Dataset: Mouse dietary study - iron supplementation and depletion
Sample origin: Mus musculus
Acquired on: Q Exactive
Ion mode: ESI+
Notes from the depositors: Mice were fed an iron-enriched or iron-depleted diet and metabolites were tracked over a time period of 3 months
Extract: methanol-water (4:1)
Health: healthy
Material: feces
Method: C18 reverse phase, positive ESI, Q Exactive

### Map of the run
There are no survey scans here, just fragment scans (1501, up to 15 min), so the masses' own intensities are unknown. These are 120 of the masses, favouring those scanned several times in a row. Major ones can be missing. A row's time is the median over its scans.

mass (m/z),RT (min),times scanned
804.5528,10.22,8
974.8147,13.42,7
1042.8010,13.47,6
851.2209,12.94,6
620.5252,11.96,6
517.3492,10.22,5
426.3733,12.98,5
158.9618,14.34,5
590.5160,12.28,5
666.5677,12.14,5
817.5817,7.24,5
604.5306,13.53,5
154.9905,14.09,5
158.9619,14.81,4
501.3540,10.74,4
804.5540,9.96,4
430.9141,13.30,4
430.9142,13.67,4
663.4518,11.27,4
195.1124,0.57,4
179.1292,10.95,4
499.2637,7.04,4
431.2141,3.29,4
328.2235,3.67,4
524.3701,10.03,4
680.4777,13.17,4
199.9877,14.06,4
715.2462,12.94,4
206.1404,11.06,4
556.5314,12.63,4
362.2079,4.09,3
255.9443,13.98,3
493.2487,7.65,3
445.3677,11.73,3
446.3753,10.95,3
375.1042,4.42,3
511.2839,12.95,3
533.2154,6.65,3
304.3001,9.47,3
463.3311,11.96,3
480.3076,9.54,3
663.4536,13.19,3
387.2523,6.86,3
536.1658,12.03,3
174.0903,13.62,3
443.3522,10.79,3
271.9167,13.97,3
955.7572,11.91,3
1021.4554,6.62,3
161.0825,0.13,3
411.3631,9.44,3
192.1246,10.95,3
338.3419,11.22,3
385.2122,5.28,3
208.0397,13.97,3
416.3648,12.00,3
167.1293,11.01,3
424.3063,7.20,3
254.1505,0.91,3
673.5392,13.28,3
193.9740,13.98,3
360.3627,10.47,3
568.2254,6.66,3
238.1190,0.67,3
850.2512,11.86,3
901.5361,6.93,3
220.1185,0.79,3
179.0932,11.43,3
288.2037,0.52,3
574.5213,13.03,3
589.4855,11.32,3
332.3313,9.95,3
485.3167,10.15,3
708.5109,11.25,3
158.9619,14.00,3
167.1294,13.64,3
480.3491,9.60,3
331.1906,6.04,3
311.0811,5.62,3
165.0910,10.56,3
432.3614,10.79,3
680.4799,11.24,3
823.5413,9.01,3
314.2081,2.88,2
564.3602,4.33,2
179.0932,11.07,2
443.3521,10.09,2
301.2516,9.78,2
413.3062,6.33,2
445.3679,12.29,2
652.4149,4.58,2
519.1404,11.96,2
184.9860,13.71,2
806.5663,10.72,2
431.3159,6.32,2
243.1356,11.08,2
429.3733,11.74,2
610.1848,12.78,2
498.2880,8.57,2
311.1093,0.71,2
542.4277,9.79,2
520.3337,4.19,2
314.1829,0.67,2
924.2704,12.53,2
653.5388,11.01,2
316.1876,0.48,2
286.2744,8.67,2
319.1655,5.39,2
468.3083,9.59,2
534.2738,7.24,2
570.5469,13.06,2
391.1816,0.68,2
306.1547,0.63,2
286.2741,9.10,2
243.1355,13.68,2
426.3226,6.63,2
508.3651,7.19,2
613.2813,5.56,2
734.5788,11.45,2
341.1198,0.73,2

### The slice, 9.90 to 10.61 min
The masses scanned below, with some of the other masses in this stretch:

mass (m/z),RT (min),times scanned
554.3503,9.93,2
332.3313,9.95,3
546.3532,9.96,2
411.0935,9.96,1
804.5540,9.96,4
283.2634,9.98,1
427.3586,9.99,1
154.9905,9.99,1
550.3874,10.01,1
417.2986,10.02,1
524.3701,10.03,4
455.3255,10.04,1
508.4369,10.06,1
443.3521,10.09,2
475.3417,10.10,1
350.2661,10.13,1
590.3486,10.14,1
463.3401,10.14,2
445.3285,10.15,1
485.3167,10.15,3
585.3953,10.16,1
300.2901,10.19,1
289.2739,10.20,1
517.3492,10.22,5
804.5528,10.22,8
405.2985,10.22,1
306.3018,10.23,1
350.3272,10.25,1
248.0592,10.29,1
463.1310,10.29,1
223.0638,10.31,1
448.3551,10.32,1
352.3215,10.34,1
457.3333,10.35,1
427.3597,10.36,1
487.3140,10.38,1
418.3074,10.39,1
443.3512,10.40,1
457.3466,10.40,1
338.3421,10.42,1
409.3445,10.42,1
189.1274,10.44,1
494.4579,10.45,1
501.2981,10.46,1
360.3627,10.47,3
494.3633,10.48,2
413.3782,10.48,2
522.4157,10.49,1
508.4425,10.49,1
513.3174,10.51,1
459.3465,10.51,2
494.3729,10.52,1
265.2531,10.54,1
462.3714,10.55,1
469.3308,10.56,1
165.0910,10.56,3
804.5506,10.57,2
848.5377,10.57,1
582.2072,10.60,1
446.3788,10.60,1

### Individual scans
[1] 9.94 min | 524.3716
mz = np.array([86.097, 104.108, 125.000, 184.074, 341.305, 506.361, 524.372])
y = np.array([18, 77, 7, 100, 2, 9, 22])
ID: Level 3: LPC 18:0 | C26H54NO7P | [M+H]+.
Peak assignments:
  m/z 86.097 C5H12N+
  m/z 104.108 C5H14NO+
  m/z 125.000 C2H6O4P+
  m/z 184.074 C5H15NO4P+
  m/z 506.361 C26H53NO6P+ (loss of H2O)
  m/z 524.372 C26H55NO7P+ precursor

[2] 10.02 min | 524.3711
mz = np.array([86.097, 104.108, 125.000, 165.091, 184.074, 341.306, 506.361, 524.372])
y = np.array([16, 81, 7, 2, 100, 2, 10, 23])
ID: LPC 18:0, C26H54NO7P, [M+H]+; lysophosphatidylcholine by its class-specific fragments.
Peak assignments:
  m/z 86.097 C5H12N+
  m/z 104.108 C5H14NO+
  m/z 125.000 C2H6O4P+
  m/z 184.074 C5H15NO4P+
  m/z 506.361 C26H53NO6P+ (loss of H2O)
  m/z 524.372 C26H55NO7P+ precursor

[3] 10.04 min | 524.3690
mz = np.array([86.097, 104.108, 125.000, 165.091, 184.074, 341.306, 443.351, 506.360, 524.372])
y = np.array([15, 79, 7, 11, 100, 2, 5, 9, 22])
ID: LPC 18:0, C26H54NO7P, [M+H]+; lysophosphatidylcholine by its class-specific fragments.
Peak assignments:
  m/z 86.097 C5H12N+
  m/z 104.108 C5H14NO+
  m/z 125.000 C2H6O4P+
  m/z 165.091 C10H13O2+
  m/z 184.074 C5H15NO4P+
  m/z 506.360 C26H53NO6P+ (loss of H2O)
  m/z 524.372 C26H55NO7P+ precursor

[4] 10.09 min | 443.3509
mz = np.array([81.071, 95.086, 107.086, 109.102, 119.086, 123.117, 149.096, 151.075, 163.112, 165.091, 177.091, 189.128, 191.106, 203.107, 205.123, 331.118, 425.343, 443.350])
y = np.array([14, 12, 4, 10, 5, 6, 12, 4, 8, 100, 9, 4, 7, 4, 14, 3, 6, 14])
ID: The ion is C29H47O3+. Class: Prenol lipids.
Chance of each structure:
  0.09 13'-carboxy-alpha-tocopherol, Cc1c(C)c2c(c(C)c1O)CCC(C)(CCCC(C)CCCC(C)CCCC(C)C(=O)O)O2 as [M+H-H2O]+
  0.03 CC(C=O)=CCCC(C)CCCC(C)CCCC1(C)CCc2c(C)c(O)c(C)c(C)c2O1 as [M+H]+ (in silico)
  0.88 not listed
Peak assignments:
  m/z 81.071 C6H9+
  m/z 95.086 C7H11+
  m/z 109.102 C8H13+
  m/z 119.086 C9H11+
  m/z 123.117 C9H15+
  m/z 149.096 C10H13O+
  m/z 163.112 C11H15O+
  m/z 165.091 C10H13O2+
  m/z 177.091 C11H13O2+
  m/z 191.106 C12H15O2+
  m/z 203.107 C13H15O2+
  m/z 205.123 C13H17O2+
  m/z 425.343 C29H45O2+ (loss of H2O)
  m/z 443.350 C29H47O3+ precursor

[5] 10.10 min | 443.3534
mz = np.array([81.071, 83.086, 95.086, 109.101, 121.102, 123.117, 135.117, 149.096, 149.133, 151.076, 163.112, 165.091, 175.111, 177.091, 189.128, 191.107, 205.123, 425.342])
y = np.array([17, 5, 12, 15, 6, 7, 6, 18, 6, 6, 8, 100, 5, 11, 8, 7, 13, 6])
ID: The ion is C29H47O3+. Class: Prenol lipids.
Peak assignments:
  m/z 81.071 C6H9+
  m/z 83.086 C6H11+
  m/z 95.086 C7H11+
  m/z 109.101 C8H13+
  m/z 121.102 C9H13+
  m/z 123.117 C9H15+
  m/z 135.117 C10H15+
  m/z 149.096 C10H13O+
  m/z 149.133 C11H17+
  m/z 151.076 C9H11O2+
  m/z 163.112 C11H15O+
  m/z 165.091 C10H13O2+
  m/z 175.111 C12H15O+
  m/z 177.091 C11H13O2+
  m/z 189.128 C13H17O+
  m/z 191.107 C12H15O2+
  m/z 205.123 C13H17O2+
  m/z 425.342 C29H45O2+ (loss of H2O)

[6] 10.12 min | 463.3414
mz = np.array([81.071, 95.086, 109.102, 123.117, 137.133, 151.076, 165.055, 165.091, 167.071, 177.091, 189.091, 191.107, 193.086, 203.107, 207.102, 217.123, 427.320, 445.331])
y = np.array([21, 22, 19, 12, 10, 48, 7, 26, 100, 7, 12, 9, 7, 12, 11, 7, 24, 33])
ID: The ion is C28H47O5+.
Peak assignments:
  m/z 81.071 C6H9+
  m/z 95.086 C7H11+
  m/z 109.102 C8H13+
  m/z 123.117 C9H15+
  m/z 137.133 C10H17+
  m/z 151.076 C9H11O2+
  m/z 165.055 C9H9O3+
  m/z 165.091 C10H13O2+
  m/z 167.071 C9H11O3+
  m/z 177.091 C11H13O2+
  m/z 189.091 C12H13O2+
  m/z 191.107 C12H15O2+
  m/z 193.086 C11H13O3+
  m/z 203.107 C13H15O2+
  m/z 207.102 C12H15O3+
  m/z 217.123 C14H17O2+
  m/z 445.331 C28H45O4+ (loss of H2O)

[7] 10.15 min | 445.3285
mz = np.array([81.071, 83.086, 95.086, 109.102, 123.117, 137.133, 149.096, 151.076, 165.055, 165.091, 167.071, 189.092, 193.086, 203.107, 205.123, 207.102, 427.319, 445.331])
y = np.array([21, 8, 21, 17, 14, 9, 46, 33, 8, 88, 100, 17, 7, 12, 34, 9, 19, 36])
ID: Formula candidates: C23H45N2O6+, score 0.86. The first would be C23H44N2O6 as [M+H]+. Under C23H45N2O6+: assigned ions: 427.319 C23H43N2O5+, 207.102 C12H15O3+, 205.123 C13H17O2+, 203.107 C13H15O2+, 193.086 C11H13O3+, 189.092 C12H13O2+, 167.071 C9H11O3+, 165.091 C10H13O2+, 165.055 C9H9O3+, 151.076 C9H11O2+, 149.096 C10H13O+, 137.133 C10H17+, 123.117 C9H15+, 109.102 C8H13+, 95.086 C7H11+, 83.086 C6H11+, 81.071 C6H9+. Losses from the precursor: H2O to 427.319.

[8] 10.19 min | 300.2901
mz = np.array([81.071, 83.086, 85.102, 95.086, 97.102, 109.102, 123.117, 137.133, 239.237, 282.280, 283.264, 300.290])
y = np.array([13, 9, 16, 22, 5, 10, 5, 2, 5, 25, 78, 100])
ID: Likely Palmitoylethanolamide, CCCCCCCCCCCCCCCC(=O)NCCO or a close isomer (C18H37NO2, [M+H]+). Class: Organonitrogen compounds.
Peak assignments:
  m/z 81.071 C6H9+
  m/z 83.086 C6H11+
  m/z 85.102 C6H13+
  m/z 95.086 C7H11+
  m/z 97.102 C7H13+
  m/z 109.102 C8H13+
  m/z 123.117 C9H15+
  m/z 239.237 C16H31O+ (loss of C2H7NO)
  m/z 282.280 C18H36NO+ (loss of H2O)
  m/z 283.264 C18H35O2+ (loss of NH3)
  m/z 300.290 C18H38NO2+ precursor

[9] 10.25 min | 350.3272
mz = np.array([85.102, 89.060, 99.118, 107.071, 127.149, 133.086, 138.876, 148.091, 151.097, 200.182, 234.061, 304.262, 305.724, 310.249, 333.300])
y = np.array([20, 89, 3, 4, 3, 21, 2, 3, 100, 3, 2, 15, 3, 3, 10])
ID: Tentatively 2-[2-(2-tridecoxyethoxy)ethoxy]ethanol, CCCCCCCCCCCCCOCCOCCOCCO or a related isomer (C19H40O4, [M+NH4]+). Class: Organooxygen compounds.
Peak assignments:
  m/z 85.102 C6H13+
  m/z 151.097 C6H15O4+
  m/z 333.300 C19H41O4+ (loss of NH3)

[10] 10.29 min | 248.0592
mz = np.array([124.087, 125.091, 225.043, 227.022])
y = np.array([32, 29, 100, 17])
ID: Likely siloxane background ion.

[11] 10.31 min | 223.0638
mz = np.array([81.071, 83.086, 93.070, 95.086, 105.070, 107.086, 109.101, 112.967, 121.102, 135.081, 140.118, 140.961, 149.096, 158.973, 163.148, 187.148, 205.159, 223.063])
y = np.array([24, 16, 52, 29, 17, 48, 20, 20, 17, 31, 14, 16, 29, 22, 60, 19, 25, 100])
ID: By mass alone: 107.086 C8H11+, 105.070 C8H9+, 95.086 C7H11+, 93.070 C7H9+, 83.086 C6H11+, 81.071 C6H9+.

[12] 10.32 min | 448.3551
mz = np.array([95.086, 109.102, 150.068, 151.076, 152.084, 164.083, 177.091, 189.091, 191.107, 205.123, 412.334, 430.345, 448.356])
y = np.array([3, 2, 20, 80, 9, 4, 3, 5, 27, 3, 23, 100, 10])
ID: Formula candidates: C26H46N3O3+, score 0.70. The first would be C26H45N3O3 as [M+H]+. Under C26H46N3O3+: assigned product ions: 430.345 C26H44N3O2+, 412.334 C26H42N3O+, 191.107 C12H15O2+, 189.091 C12H13O2+, 151.076 C9H11O2+. Losses from the precursor: H2O to 430.345, 2 H2O to 412.334.

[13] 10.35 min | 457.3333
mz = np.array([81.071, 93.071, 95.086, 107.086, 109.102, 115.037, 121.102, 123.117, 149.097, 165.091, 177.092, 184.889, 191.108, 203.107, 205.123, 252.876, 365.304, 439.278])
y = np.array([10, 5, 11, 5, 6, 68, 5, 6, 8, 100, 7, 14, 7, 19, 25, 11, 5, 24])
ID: Likely formula C29H44O4 ([M+H]+, ion C29H45O4+).
Chance of each structure for C29H44O4 [M+H]+:
  0.15 CC(=CCCC(C)=CCCC1(C)CCc2c(C)c(O)c(C)c(C)c2O1)CCC=C(CO)CO
  0.05 CC(=CCCC1(C)CCc2c(C)c(O)c(C)c(C)c2O1)CCC=C(C)CCCC(C)C(=O)O (in silico)
  0.80 not listed
Peak assignments:
  m/z 81.071 C6H9+
  m/z 93.071 C7H9+
  m/z 95.086 C7H11+
  m/z 107.086 C8H11+
  m/z 109.102 C8H13+
  m/z 121.102 C9H13+
  m/z 123.117 C9H15+
  m/z 149.097 C10H13O+
  m/z 165.091 C10H13O2+
  m/z 177.092 C11H13O2+
  m/z 203.107 C13H15O2+
  m/z 205.123 C13H17O2+

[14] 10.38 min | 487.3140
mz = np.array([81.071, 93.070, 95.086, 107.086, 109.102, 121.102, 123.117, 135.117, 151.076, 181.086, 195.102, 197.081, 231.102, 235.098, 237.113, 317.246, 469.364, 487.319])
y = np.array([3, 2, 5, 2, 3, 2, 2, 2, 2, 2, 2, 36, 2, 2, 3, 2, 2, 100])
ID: By mass alone: 135.117 C10H15+, 123.117 C9H15+, 121.102 C9H13+, 109.102 C8H13+, 95.086 C7H11+, 93.070 C7H9+, 81.071 C6H9+.

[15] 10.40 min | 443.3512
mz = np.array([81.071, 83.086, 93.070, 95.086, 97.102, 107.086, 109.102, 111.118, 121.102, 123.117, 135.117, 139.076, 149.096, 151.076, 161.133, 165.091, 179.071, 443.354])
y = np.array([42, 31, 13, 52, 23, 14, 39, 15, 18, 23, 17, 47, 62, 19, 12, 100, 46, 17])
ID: The ion is C29H47O3+. Class: Prenol lipids. A better scan would help confirm this.
Peak assignments:
  m/z 81.071 C6H9+
  m/z 83.086 C6H11+
  m/z 93.070 C7H9+
  m/z 95.086 C7H11+
  m/z 97.102 C7H13+
  m/z 107.086 C8H11+
  m/z 109.102 C8H13+
  m/z 111.118 C8H15+
  m/z 121.102 C9H13+
  m/z 123.117 C9H15+
  m/z 135.117 C10H15+
  m/z 139.076 C8H11O2+
  m/z 149.096 C10H13O+
  m/z 151.076 C9H11O2+
  m/z 161.133 C12H17+
  m/z 165.091 C10H13O2+
  m/z 179.071 C10H11O3+
  m/z 443.354 C29H47O3+ precursor

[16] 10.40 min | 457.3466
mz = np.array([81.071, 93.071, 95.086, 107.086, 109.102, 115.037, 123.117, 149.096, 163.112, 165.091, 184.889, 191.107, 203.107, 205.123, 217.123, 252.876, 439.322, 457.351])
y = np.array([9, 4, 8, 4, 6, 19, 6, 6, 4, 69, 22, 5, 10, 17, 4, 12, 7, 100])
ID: By mass alone: 163.112 C11H15O+, 149.096 C10H13O+, 123.117 C9H15+, 109.102 C8H13+, 107.086 C8H11+, 95.086 C7H11+, 93.071 C7H9+, 81.071 C6H9+.

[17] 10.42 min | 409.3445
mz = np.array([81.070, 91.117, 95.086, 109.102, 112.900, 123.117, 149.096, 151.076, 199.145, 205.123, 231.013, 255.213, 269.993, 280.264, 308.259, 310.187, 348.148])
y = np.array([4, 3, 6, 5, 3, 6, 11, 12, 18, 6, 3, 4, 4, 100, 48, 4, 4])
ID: Formula candidates: C24H45N2O3+, score 0.36. By mass alone: 123.117 C9H15+, 95.086 C7H11+.

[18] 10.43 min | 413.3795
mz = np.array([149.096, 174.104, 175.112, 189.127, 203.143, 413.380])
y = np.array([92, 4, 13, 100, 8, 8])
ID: Tentatively alpha-Tocopherol, Cc1c(C)c2c(c(C)c1O)CCC(C)(CCCC(C)CCCC(C)CCCC(C)C)O2 or a related isomer (C29H50O2, [M+H-H2O]+). Class: Prenol lipids.
Peak assignments:
  m/z 149.096 C10H13O+
  m/z 175.112 C12H15O+
  m/z 189.127 C13H17O+
  m/z 203.143 C14H19O+
  m/z 413.380 C29H49O+ precursor

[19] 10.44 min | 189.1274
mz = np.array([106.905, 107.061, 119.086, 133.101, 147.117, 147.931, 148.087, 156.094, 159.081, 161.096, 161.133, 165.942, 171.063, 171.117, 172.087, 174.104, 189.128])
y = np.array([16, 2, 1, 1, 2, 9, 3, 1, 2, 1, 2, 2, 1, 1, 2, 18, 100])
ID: Tentative composition C13H17O+. The call may need more than this one scan.

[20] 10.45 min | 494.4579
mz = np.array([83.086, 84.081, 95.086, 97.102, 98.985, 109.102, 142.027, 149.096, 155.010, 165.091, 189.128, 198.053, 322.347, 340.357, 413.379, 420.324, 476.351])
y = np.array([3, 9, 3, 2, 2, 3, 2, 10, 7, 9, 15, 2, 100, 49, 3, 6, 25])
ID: Formula candidates: C31H60NO3+, score 0.86. Under C31H60NO3+: peaks explained: 340.357 C22H46NO+, 322.347 C22H44N+, 189.128 C13H17O+, 165.091 C10H13O2+, 149.096 C10H13O+, 84.081 C5H10N+.

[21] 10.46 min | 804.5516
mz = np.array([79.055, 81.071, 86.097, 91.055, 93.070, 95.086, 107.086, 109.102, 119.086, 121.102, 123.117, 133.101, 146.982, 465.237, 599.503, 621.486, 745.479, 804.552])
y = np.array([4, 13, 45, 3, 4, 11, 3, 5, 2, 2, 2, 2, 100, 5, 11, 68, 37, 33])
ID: Tentatively the lipid PC 36:4 (C44H80NO8P, [M+Na]+).
Peak assignments:
  m/z 81.071 C6H9+
  m/z 86.097 C5H12N+
  m/z 93.070 C7H9+
  m/z 95.086 C7H11+
  m/z 109.102 C8H13+
  m/z 146.982 C2H5NaO4P+
  m/z 465.237 C23H39NaO6P+
  m/z 745.479 C41H71NaO8P+ (loss of C3H9N)
  m/z 804.552 C44H80NNaO8P+ precursor

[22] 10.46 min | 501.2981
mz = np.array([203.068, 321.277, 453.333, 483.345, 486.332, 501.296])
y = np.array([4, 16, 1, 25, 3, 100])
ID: Tentative composition C31H42NaO4+. This ion alone may not settle the call.

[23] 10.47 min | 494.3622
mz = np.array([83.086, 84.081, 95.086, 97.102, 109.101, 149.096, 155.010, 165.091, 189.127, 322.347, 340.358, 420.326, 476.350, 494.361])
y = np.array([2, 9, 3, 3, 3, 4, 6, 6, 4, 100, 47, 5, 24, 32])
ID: C25H52NO6P, seen as [M+H]+: LPE O-20:1.
Peak assignments:
  m/z 84.081 C5H10N+
  m/z 155.010 C3H8O5P+
  m/z 322.347 C22H44N+
  m/z 340.358 C22H46NO+
  m/z 494.361 C25H53NO6P+ precursor

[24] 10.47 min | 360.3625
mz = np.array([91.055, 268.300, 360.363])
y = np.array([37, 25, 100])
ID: [M]+ of C25H46N: Cetalkonium, CCCCCCCCCCCCCCCC[N+](C)(C)Cc1ccccc1, or an isomer much like it. Class: Benzene and substituted derivatives.
Peak assignments:
  m/z 91.055 C7H7+
  m/z 268.300 C18H38N+ (loss of C7H8)
  m/z 360.363 C25H46N+ precursor

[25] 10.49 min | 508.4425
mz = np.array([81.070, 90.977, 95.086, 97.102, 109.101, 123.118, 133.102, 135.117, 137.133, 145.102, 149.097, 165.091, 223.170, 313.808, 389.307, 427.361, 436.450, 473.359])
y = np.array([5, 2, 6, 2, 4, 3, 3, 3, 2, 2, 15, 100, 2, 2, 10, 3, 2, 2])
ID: By mass alone: 149.097 C10H13O+, 95.086 C7H11+.

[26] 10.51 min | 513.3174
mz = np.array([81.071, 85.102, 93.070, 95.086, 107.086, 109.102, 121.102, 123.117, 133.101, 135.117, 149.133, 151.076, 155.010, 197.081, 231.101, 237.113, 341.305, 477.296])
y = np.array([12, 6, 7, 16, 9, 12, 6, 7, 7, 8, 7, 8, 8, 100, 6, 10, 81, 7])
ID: Tentatively the lipid LPG 18:0 (C24H49O9P, [M+H]+).
Peak assignments:
  m/z 81.071 C6H9+
  m/z 85.102 C6H13+
  m/z 93.070 C7H9+
  m/z 95.086 C7H11+
  m/z 107.086 C8H11+
  m/z 109.102 C8H13+
  m/z 121.102 C9H13+
  m/z 123.117 C9H15+
  m/z 133.101 C10H13+
  m/z 135.117 C10H15+
  m/z 149.133 C11H17+
  m/z 151.076 C9H11O2+
  m/z 155.010 C3H8O5P+
  m/z 197.081 C10H13O4+
  m/z 231.101 C14H15O3+
  m/z 237.113 C13H17O4+
  m/z 341.305 C21H41O3+

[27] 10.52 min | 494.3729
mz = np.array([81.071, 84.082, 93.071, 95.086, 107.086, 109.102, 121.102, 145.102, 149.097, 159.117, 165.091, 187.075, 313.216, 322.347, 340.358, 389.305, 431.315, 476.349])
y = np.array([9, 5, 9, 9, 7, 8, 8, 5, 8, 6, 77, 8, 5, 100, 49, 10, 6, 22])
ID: By mass alone: 159.117 C12H15+, 149.097 C10H13O+, 145.102 C11H13+, 121.102 C9H13+, 109.102 C8H13+, 107.086 C8H11+, 95.086 C7H11+, 93.071 C7H9+, 84.082 C5H10N+, 81.071 C6H9+.

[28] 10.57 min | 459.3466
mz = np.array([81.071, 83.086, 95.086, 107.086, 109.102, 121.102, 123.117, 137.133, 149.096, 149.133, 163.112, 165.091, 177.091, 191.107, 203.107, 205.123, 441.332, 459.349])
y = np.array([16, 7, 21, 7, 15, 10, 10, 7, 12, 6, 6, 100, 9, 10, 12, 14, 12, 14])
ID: The ion is C29H47O4+. Class: Prenol lipids.
Peak assignments:
  m/z 81.071 C6H9+
  m/z 83.086 C6H11+
  m/z 95.086 C7H11+
  m/z 107.086 C8H11+
  m/z 109.102 C8H13+
  m/z 121.102 C9H13+
  m/z 123.117 C9H15+
  m/z 137.133 C10H17+
  m/z 149.096 C10H13O+
  m/z 149.133 C11H17+
  m/z 163.112 C11H15O+
  m/z 165.091 C10H13O2+
  m/z 177.091 C11H13O2+
  m/z 191.107 C12H15O2+
  m/z 203.107 C13H15O2+
  m/z 205.123 C13H17O2+
  m/z 459.349 C29H47O4+ precursor

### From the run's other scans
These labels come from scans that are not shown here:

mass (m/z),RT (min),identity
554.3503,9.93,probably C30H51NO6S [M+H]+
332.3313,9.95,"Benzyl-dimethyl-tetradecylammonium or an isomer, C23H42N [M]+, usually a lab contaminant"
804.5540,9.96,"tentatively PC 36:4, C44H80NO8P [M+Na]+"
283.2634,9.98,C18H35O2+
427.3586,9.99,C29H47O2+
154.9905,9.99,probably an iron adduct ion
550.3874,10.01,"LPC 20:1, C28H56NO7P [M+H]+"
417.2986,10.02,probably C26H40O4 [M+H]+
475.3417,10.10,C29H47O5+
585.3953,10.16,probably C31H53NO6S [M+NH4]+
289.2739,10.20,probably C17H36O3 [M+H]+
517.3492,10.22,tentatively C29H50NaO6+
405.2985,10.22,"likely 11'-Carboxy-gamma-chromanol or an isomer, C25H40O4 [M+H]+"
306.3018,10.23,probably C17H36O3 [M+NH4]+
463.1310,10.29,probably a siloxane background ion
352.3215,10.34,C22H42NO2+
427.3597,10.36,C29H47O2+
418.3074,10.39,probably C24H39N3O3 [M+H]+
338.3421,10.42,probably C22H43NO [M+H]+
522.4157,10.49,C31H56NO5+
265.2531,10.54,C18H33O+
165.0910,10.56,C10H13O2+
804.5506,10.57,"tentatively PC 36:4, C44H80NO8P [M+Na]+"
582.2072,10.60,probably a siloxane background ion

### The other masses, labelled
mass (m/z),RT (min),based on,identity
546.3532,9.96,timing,probably [M+Na]+ of the molecule that gives 524.3701 (LPC 18:0)
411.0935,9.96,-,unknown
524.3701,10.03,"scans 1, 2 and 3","LPC 18:0, C26H54NO7P [M+H]+"
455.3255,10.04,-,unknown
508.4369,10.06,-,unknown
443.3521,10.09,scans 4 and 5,C29H47O3+
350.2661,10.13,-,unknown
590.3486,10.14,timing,probably [M+Na]+ of the molecule that gives 585.3953 (C31H53NO6S)
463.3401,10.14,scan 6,C28H47O5+
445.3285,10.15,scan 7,unknown
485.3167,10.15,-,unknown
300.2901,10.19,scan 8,"likely Palmitoylethanolamide or an isomer, C18H37NO2 [M+H]+"
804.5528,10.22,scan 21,"tentatively PC 36:4, C44H80NO8P [M+Na]+"
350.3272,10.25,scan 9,"tentatively 2-[2-(2-tridecoxyethoxy)ethoxy]ethanol or an isomer, C19H40O4 [M+NH4]+, usually a lab contaminant"
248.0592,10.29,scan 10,probably a siloxane background ion
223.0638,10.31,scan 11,unknown
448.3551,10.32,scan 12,unknown
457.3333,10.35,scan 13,probably C29H44O4 [M+H]+
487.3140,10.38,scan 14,unknown
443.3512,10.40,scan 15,probably C29H47O3+
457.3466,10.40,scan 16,unknown
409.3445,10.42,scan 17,unknown
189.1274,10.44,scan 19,tentatively C13H17O+
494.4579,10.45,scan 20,unknown
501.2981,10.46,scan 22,tentatively C31H42NaO4+
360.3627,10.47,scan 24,"Cetalkonium or an isomer, C25H46N [M]+, usually a lab contaminant"
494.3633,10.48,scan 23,"putatively LPE O-20:1, C25H52NO6P [M+H]+"
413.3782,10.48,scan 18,"tentatively alpha-Tocopherol or an isomer, C29H50O2 [M+H-H2O]+"
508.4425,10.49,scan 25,unknown
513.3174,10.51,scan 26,"tentatively LPG 18:0, C24H49O9P [M+H]+"
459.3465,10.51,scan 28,C29H47O4+
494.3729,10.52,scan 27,unknown
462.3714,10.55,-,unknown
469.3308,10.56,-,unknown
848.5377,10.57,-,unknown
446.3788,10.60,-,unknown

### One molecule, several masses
- At 10.03 min, 2 masses probably come from one molecule, LPC 18:0 (C26H54NO7P): 524.3701 [M+H]+ and 546.3532 [M+Na]+.
- At 10.16 min, 2 masses probably come from one molecule, C31H53NO6S: 585.3953 [M+NH4]+ and 590.3486 [M+Na]+.